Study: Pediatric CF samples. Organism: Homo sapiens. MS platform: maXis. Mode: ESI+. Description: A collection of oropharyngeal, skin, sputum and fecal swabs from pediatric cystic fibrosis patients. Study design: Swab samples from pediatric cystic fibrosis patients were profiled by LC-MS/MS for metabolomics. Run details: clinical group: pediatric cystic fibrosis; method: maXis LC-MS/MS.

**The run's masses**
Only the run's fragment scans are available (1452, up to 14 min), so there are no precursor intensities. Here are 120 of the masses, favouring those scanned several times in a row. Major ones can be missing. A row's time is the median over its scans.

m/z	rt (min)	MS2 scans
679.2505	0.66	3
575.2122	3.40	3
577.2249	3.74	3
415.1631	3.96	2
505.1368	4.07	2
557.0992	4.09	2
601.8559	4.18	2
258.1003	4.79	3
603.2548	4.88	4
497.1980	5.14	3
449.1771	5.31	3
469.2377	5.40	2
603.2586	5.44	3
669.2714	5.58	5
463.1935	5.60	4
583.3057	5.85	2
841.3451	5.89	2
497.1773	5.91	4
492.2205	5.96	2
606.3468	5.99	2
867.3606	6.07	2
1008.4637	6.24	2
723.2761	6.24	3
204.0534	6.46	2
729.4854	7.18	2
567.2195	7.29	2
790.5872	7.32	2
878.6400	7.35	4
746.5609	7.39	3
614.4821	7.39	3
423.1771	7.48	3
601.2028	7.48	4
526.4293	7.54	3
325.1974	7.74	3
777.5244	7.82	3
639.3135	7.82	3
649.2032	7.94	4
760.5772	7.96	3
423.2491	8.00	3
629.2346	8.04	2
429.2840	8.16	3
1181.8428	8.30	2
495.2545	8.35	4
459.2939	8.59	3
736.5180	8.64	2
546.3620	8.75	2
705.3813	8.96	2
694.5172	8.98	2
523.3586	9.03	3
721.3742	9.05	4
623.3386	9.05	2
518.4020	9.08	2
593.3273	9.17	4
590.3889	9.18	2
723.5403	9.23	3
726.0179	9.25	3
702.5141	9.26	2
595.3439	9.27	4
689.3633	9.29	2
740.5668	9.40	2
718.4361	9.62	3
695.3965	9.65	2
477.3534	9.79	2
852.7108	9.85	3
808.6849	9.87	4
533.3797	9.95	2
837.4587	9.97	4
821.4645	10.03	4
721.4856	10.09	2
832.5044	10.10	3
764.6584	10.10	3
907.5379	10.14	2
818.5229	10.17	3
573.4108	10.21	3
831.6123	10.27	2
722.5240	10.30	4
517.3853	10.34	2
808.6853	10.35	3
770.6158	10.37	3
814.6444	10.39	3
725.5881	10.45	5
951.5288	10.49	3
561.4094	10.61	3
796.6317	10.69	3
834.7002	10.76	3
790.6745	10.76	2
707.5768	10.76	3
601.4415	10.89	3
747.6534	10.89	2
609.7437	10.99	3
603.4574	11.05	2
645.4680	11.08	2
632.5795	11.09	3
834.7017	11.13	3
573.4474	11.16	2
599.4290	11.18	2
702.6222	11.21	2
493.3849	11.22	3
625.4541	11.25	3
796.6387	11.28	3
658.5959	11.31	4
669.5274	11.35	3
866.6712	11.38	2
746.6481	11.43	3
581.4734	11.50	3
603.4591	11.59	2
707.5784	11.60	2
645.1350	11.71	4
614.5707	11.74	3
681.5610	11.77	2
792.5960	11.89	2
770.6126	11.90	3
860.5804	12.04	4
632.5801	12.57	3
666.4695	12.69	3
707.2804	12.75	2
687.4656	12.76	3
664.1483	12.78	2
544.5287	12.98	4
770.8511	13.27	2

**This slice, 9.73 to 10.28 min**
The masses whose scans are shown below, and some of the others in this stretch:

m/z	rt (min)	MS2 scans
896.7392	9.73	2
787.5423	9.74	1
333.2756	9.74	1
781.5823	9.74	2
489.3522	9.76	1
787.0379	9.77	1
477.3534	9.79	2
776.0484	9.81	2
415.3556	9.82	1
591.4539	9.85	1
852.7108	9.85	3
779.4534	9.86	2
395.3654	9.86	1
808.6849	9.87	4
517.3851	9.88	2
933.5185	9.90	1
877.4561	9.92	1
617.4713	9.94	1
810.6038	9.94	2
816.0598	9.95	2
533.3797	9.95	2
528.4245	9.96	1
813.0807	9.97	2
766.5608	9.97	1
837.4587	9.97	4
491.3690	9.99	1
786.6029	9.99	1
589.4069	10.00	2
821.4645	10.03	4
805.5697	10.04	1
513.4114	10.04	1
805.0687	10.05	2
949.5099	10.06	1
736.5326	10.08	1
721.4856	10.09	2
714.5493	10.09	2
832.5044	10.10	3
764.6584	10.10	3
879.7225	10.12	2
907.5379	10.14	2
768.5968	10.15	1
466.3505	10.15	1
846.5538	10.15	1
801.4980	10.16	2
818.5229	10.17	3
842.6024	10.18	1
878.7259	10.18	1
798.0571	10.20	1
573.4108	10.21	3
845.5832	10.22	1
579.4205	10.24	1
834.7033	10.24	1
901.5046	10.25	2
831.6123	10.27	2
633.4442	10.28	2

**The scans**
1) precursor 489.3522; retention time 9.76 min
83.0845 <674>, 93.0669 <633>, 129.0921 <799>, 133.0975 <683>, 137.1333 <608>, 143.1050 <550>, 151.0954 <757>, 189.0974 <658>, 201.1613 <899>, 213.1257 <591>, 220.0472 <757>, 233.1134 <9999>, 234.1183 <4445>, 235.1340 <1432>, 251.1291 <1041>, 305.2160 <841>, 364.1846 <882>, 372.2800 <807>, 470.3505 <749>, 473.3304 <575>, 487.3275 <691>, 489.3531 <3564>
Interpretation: Best ion formula, uncertain: C28H50NaO5+. Another ion of the same compound would help confirm this.
Assigned peaks:
489.3531 C28H50NaO5+ (precursor)
233.1134 C12H18NaO3+
213.1257 C15H17O+
151.0954 C6H15O4+
83.0845 C6H11+

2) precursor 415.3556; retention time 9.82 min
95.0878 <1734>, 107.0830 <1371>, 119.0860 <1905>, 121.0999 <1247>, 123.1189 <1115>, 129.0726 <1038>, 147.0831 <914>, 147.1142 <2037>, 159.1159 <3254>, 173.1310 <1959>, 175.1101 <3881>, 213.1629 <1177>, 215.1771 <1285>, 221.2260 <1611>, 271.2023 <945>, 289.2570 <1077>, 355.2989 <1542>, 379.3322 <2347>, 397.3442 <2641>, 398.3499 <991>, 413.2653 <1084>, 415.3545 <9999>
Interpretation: The ion is C28H47O2+.

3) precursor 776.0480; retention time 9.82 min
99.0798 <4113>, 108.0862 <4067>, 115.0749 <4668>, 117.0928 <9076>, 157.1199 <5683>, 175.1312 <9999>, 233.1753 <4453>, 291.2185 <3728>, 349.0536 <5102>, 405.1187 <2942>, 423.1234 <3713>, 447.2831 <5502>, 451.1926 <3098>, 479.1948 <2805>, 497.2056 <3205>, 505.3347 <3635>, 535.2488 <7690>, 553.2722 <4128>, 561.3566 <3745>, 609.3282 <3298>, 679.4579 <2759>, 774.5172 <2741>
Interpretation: No confident formula. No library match.

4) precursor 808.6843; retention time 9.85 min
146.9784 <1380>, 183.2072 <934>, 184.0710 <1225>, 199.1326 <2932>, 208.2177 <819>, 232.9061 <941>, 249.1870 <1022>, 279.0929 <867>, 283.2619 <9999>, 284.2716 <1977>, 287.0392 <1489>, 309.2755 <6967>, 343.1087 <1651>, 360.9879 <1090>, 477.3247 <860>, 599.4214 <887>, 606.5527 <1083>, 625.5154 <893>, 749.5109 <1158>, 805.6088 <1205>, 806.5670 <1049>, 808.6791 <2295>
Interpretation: Best ion formula, uncertain: C45H94NO10+. A better scan would help confirm this.

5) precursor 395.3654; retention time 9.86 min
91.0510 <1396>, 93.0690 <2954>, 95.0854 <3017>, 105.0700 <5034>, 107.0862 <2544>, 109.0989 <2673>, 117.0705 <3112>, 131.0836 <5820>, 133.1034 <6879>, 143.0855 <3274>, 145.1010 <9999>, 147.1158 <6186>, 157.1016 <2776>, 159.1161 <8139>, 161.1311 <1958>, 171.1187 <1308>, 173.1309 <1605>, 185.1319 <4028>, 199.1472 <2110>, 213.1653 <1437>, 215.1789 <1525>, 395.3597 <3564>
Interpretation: Best ion formula, uncertain: C29H47+. Class: Steroids and steroid derivatives.
Possible structures (probability):
Ikshusterol, CCC(CCC(C)C1CCC2C3C(O)C=C4CC(O)CCC4(C)C3CCC12C)C(C)C as [M+H-2H2O]+: 0.19
Stigmast-4-ene-3,6-diol, CCC(CCC(C)C1CCC2C3CC(O)C4=CC(O)CCC4(C)C3CCC12C)C(C)C as [M+H-2H2O]+: 0.04
CCC(CCC(C)C1CCC2C3C=CC4=CC=CCC4(C)C3CCC12C)C(C)C as [M+H]+: 0.04
something else: 0.73
Assigned peaks:
215.1789 C16H23+
199.1472 C15H19+
185.1319 C14H17+
161.1311 C12H17+
159.1161 C12H15+
157.1016 C12H13+
147.1158 C11H15+
145.1010 C11H13+
143.0855 C11H11+
107.0862 C8H11+
105.0700 C8H9+
95.0854 C7H11+
93.0690 C7H9+

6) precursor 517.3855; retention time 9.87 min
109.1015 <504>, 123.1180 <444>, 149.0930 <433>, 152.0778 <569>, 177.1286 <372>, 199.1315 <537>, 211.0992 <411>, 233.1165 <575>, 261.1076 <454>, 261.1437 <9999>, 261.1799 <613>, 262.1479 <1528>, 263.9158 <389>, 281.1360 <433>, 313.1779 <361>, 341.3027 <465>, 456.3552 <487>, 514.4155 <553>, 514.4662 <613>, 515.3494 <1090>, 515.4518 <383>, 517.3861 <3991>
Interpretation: Best ion formula, uncertain: C30H54NaO5+. A better scan would help confirm this.

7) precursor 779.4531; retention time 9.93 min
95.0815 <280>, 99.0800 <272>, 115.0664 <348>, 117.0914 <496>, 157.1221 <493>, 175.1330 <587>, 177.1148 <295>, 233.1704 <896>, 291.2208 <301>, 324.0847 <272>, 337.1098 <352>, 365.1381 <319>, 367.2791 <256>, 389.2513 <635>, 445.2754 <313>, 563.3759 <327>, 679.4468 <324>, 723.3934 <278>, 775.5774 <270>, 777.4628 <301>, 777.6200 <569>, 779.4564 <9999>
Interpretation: Mass differences fit C4H8 to 723.3934. Fragments with one fitting formula: 157.1221 C9H17O2+, 117.0914 C6H13O2+. No confident formula. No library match.

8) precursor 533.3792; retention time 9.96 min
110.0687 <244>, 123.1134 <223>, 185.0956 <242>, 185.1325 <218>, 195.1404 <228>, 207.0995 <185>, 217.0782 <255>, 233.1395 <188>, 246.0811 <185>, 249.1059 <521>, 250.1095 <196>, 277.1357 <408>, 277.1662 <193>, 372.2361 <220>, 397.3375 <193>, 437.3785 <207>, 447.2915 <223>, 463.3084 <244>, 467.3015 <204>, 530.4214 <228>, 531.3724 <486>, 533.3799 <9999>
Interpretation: Best ion formula, uncertain: C30H54NaO6+. A better scan would help confirm this.

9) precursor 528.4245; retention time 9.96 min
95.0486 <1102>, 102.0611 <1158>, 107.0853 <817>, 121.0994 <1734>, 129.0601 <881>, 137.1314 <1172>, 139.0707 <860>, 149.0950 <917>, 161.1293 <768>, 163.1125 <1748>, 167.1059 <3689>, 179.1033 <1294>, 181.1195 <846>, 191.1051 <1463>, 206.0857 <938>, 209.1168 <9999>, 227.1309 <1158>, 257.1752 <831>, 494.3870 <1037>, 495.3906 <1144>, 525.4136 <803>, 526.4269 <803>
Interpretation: Best ion formula, uncertain: C30H58NO6+.
Assigned peaks:
495.3906 C29H53NO5+•
257.1752 C14H25O4+
227.1309 C15H17NO+•
209.1168 C12H17O3+
191.1051 C12H15O2+
167.1059 C10H15O2+
149.0950 C10H13O+
137.1314 C10H17+
107.0853 C8H11+
95.0486 C6H7O+

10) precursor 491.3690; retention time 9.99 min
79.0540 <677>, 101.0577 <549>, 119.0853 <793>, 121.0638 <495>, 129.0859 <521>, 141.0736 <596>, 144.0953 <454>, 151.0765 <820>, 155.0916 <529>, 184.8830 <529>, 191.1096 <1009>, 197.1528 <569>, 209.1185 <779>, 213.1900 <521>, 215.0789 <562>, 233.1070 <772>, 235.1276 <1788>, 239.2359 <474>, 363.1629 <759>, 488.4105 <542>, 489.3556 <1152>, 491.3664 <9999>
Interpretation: Fragments with one fitting formula: 155.0916 C6H11N4O+, 119.0853 C9H11+, 79.0540 C6H7+. No confident formula. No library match.

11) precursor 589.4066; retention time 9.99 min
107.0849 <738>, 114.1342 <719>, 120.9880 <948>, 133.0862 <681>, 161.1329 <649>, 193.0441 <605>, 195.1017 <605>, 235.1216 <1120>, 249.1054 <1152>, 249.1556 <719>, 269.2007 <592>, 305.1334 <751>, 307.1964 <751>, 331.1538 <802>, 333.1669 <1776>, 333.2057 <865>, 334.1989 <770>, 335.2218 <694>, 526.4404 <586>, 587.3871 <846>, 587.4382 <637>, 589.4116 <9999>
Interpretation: Fragments with one fitting formula: 133.0862 C6H13O3+, 107.0849 C8H11+. Commonly read as 133.0862 (polyethylene glycol unit), though other structures fit. No confident formula. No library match.

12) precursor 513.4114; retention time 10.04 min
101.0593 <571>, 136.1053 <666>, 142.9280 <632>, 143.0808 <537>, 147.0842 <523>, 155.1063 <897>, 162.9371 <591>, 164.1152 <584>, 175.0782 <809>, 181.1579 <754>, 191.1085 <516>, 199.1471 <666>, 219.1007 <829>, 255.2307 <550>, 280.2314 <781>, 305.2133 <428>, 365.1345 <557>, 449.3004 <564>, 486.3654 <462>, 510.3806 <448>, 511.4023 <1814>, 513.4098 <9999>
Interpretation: Fragments with one fitting formula: 155.1063 C9H15O2+, 143.0808 C6H11N2O2+. No confident formula. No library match.

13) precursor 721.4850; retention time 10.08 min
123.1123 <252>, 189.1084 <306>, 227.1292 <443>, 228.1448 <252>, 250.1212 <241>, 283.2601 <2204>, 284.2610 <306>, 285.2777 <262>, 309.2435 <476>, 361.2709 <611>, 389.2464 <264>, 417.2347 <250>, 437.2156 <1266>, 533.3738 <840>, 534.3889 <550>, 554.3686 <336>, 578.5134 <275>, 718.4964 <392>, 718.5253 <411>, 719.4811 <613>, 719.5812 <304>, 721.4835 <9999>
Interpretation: Best ion formula, uncertain: C39H70NaO10+. Another ion of the same compound would help confirm this.

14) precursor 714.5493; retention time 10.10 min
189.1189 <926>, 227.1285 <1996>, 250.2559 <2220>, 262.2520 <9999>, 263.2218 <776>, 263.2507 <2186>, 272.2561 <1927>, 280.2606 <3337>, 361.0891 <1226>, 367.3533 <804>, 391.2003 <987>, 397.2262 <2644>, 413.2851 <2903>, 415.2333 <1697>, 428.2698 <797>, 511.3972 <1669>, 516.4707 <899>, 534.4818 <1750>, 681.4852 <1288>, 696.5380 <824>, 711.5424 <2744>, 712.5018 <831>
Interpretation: Likely the lipid HexCer 34:2;O3 (C40H75NO9, [M+H]+).

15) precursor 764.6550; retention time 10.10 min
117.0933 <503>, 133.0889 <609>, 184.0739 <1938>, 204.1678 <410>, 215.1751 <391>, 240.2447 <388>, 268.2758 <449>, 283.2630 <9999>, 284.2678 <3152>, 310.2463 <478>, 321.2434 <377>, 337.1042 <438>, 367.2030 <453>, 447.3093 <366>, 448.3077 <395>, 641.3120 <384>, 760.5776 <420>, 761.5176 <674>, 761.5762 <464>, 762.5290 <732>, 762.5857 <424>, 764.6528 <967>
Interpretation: Best ion formula, uncertain: C43H90NO9+. A better scan would help confirm this.
Possible structures for C43H86O9 [M+NH4]+ (probability):
CCCCCCCCCCCCCCCC(=O)OCCOCCOCCOCCOCCOCCOCCOCCCCCCCCCCCCC: 0.34
something else: 0.66
Assigned peaks:
764.6528 C43H90NO9+ (precursor)
283.2630 C18H35O2+

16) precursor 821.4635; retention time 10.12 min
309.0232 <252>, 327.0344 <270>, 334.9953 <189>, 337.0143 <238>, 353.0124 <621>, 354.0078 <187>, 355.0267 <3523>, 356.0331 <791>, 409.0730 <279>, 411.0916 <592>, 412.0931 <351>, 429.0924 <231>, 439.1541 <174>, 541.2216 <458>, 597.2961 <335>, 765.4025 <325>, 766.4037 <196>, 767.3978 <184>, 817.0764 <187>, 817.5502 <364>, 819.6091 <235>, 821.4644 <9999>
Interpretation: Best ion formula, uncertain: C42H70NaO14+.
Assigned peaks:
821.4644 C42H70NaO14+ (precursor)
765.4025 C38H62NaO14+ (C4H8 lost)
541.2216 C24H38NaO12+
411.0916 C18H19O11+
409.0730 C16H18NaO11+
356.0331 C12H13NaO11+•
337.0143 C12H10NaO10+
327.0344 C13H11O10+
309.0232 C13H9O9+

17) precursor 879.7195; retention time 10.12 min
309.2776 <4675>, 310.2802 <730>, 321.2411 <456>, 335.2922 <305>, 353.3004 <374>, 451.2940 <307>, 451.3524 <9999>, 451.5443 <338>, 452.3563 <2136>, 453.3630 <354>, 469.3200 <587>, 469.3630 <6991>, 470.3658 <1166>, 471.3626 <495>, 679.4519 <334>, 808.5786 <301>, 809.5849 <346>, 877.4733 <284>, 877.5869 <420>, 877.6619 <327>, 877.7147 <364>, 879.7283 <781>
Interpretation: Best ion formula, uncertain: C58H96NaO4+. Class: Steroids and steroid derivatives.
Assigned peaks:
471.3626 C34H47O+
469.3630 C29H50NaO3+
451.3524 C29H48NaO2+
321.2411 C20H33O3+
309.2776 C20H37O2+

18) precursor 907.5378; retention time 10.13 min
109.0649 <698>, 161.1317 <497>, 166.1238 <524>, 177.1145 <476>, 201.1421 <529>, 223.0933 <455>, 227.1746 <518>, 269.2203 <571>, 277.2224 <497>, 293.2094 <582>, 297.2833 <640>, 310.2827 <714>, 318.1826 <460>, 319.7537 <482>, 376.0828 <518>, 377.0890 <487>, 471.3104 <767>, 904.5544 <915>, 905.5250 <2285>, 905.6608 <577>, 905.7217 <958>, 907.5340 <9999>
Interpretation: Fragments with one fitting formula: 161.1317 C12H17+, 109.0649 C7H9O+. No confident formula. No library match.

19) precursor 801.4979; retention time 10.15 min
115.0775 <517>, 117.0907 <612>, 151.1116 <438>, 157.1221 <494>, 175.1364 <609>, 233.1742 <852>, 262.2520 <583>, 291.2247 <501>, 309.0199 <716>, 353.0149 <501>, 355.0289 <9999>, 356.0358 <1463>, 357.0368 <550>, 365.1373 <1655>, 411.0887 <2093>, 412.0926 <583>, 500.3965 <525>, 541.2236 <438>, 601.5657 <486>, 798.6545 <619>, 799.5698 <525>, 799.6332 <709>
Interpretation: Best ion formula, uncertain: C42H73O14+. Another ion of the same compound would help confirm this.
Assigned peaks:
365.1373 C22H21O5+
356.0358 C14H12O11+•
355.0289 C14H11O11+
233.1742 C12H25O4+
157.1221 C9H17O2+
151.1116 C10H15O+
117.0907 C6H13O2+

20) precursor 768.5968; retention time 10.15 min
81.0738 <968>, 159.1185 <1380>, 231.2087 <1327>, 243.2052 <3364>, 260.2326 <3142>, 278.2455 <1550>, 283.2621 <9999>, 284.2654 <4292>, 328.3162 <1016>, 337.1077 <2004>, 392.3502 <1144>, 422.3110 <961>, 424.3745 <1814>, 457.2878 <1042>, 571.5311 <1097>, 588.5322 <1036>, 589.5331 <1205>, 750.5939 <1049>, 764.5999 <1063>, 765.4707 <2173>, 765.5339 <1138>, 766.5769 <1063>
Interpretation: Tentatively the lipid HexCer 38:3;O3 (C44H81NO9, [M+H]+).

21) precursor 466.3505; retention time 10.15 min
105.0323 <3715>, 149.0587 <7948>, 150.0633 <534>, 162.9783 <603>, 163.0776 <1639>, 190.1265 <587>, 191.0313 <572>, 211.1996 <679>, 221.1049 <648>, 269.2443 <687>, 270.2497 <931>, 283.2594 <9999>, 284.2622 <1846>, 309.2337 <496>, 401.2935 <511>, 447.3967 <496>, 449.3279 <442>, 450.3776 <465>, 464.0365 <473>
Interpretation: The ion is C27H48NO5+. A better scan would help confirm this. Much of the strong signal is not assigned to this ion.

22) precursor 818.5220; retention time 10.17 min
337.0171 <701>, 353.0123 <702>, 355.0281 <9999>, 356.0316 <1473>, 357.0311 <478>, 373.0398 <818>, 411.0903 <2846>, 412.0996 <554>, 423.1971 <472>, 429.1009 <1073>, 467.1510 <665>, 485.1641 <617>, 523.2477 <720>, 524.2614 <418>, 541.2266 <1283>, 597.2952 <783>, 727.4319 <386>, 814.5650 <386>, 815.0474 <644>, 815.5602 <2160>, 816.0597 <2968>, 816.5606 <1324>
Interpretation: Best ion formula, uncertain: C42H76NO14+. Another ion of the same compound would help confirm this.
Assigned peaks:
429.1009 C18H21O12+
411.0903 C18H19O11+
373.0398 C14H13O12+
355.0281 C14H11O11+
353.0123 C14H9O11+
337.0171 C14H9O10+

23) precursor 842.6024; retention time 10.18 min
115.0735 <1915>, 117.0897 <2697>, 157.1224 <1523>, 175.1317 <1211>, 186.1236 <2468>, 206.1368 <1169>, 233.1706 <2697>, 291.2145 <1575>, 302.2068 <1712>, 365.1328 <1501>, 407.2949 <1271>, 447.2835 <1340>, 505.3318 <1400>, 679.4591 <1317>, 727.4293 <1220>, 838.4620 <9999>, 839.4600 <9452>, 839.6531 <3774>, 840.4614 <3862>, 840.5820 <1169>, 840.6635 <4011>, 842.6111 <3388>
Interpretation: Fragments with one fitting formula: 157.1224 C9H17O2+. No confident formula. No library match.

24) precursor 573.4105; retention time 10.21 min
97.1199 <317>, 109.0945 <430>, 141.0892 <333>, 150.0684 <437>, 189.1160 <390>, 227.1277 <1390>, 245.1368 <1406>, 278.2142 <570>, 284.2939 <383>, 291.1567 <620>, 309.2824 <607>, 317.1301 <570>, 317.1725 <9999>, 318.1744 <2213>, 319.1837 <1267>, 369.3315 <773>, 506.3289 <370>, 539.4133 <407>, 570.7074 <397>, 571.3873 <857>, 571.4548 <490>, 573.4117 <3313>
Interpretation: Likely formula C33H58O6 ([M+Na]+, ion C33H58NaO6+). A better scan would help confirm this.
Assigned peaks:
573.4117 C33H58NaO6+ (precursor)
317.1725 C17H26NaO4+
245.1368 C12H21O5+
227.1277 C12H19O4+

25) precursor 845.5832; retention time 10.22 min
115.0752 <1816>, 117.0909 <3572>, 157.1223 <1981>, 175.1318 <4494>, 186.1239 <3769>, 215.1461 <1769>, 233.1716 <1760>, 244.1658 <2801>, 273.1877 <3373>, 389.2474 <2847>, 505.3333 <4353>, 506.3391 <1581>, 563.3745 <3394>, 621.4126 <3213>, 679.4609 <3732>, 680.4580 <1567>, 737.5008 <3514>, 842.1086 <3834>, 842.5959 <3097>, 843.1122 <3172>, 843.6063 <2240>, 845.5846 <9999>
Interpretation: Fragments with one fitting formula: 157.1223 C9H17O2+, 117.0909 C6H13O2+, 115.0752 C6H11O2+. No confident formula. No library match.

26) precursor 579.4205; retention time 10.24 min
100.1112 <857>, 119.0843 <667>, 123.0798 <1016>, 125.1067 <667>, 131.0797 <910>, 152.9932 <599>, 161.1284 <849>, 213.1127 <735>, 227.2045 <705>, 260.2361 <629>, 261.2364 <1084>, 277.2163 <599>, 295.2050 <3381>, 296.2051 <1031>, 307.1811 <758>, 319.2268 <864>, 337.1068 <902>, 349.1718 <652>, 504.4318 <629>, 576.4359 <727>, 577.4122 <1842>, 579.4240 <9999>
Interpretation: Fragments with one fitting formula: 125.1067 C7H13N2+, 100.1112 C6H14N+. No confident formula. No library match.

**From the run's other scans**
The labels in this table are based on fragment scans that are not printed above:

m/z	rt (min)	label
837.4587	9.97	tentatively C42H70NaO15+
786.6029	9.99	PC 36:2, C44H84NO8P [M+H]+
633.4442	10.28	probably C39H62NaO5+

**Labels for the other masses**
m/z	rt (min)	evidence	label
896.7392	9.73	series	probably an ethoxylated polymer, one of a series with steps of C2H4O
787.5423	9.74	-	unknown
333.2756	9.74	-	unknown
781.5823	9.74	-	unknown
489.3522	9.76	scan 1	tentatively C28H50NaO5+
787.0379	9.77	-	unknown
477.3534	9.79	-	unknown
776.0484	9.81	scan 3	unknown
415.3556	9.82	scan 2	probably C28H47O2+
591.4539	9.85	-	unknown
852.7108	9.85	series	probably an ethoxylated polymer, one of a series with steps of C2H4O
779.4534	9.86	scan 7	unknown
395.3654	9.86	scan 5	tentatively C29H47+
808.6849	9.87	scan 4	tentatively C45H94NO10+, in a PEG-type series, so probably a contaminant
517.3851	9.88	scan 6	tentatively C30H54NaO5+
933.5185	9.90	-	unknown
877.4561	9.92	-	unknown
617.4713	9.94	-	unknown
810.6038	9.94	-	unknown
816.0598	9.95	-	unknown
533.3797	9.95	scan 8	tentatively C30H54NaO6+
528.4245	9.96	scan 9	tentatively C30H58NO6+
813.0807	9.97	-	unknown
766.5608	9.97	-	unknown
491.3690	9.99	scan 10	unknown
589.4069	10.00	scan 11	unknown
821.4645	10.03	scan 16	tentatively C42H70NaO14+
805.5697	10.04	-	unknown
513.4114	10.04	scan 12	unknown
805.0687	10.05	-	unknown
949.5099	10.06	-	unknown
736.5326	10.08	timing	probably [M+Na]+ of the molecule that gives 714.5493 (likely HexCer 34:2;O3)
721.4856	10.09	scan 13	tentatively C39H70NaO10+
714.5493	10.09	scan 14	likely HexCer 34:2;O3, C40H75NO9 [M+H]+
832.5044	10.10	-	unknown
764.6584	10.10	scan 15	tentatively C43H90NO9+, in a PEG-type series, so probably a contaminant
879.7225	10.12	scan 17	tentatively C58H96NaO4+
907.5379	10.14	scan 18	unknown
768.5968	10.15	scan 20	tentatively HexCer 38:3;O3, C44H81NO9 [M+H]+
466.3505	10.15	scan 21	probably C27H48NO5+ (the spectrum may be mixed)
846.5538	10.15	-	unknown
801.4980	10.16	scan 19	tentatively C42H73O14+
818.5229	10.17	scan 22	tentatively C42H76NO14+
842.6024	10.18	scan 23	unknown
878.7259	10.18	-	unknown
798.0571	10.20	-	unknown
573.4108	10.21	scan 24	probably C33H58O6 [M+Na]+
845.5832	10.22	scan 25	unknown
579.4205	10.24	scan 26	unknown
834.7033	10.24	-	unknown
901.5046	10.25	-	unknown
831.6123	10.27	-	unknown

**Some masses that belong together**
- At 10.09 min, 2 masses probably come from one molecule, likely HexCer 34:2;O3 (C40H75NO9): 714.5493 [M+H]+ and 736.5326 [M+Na]+.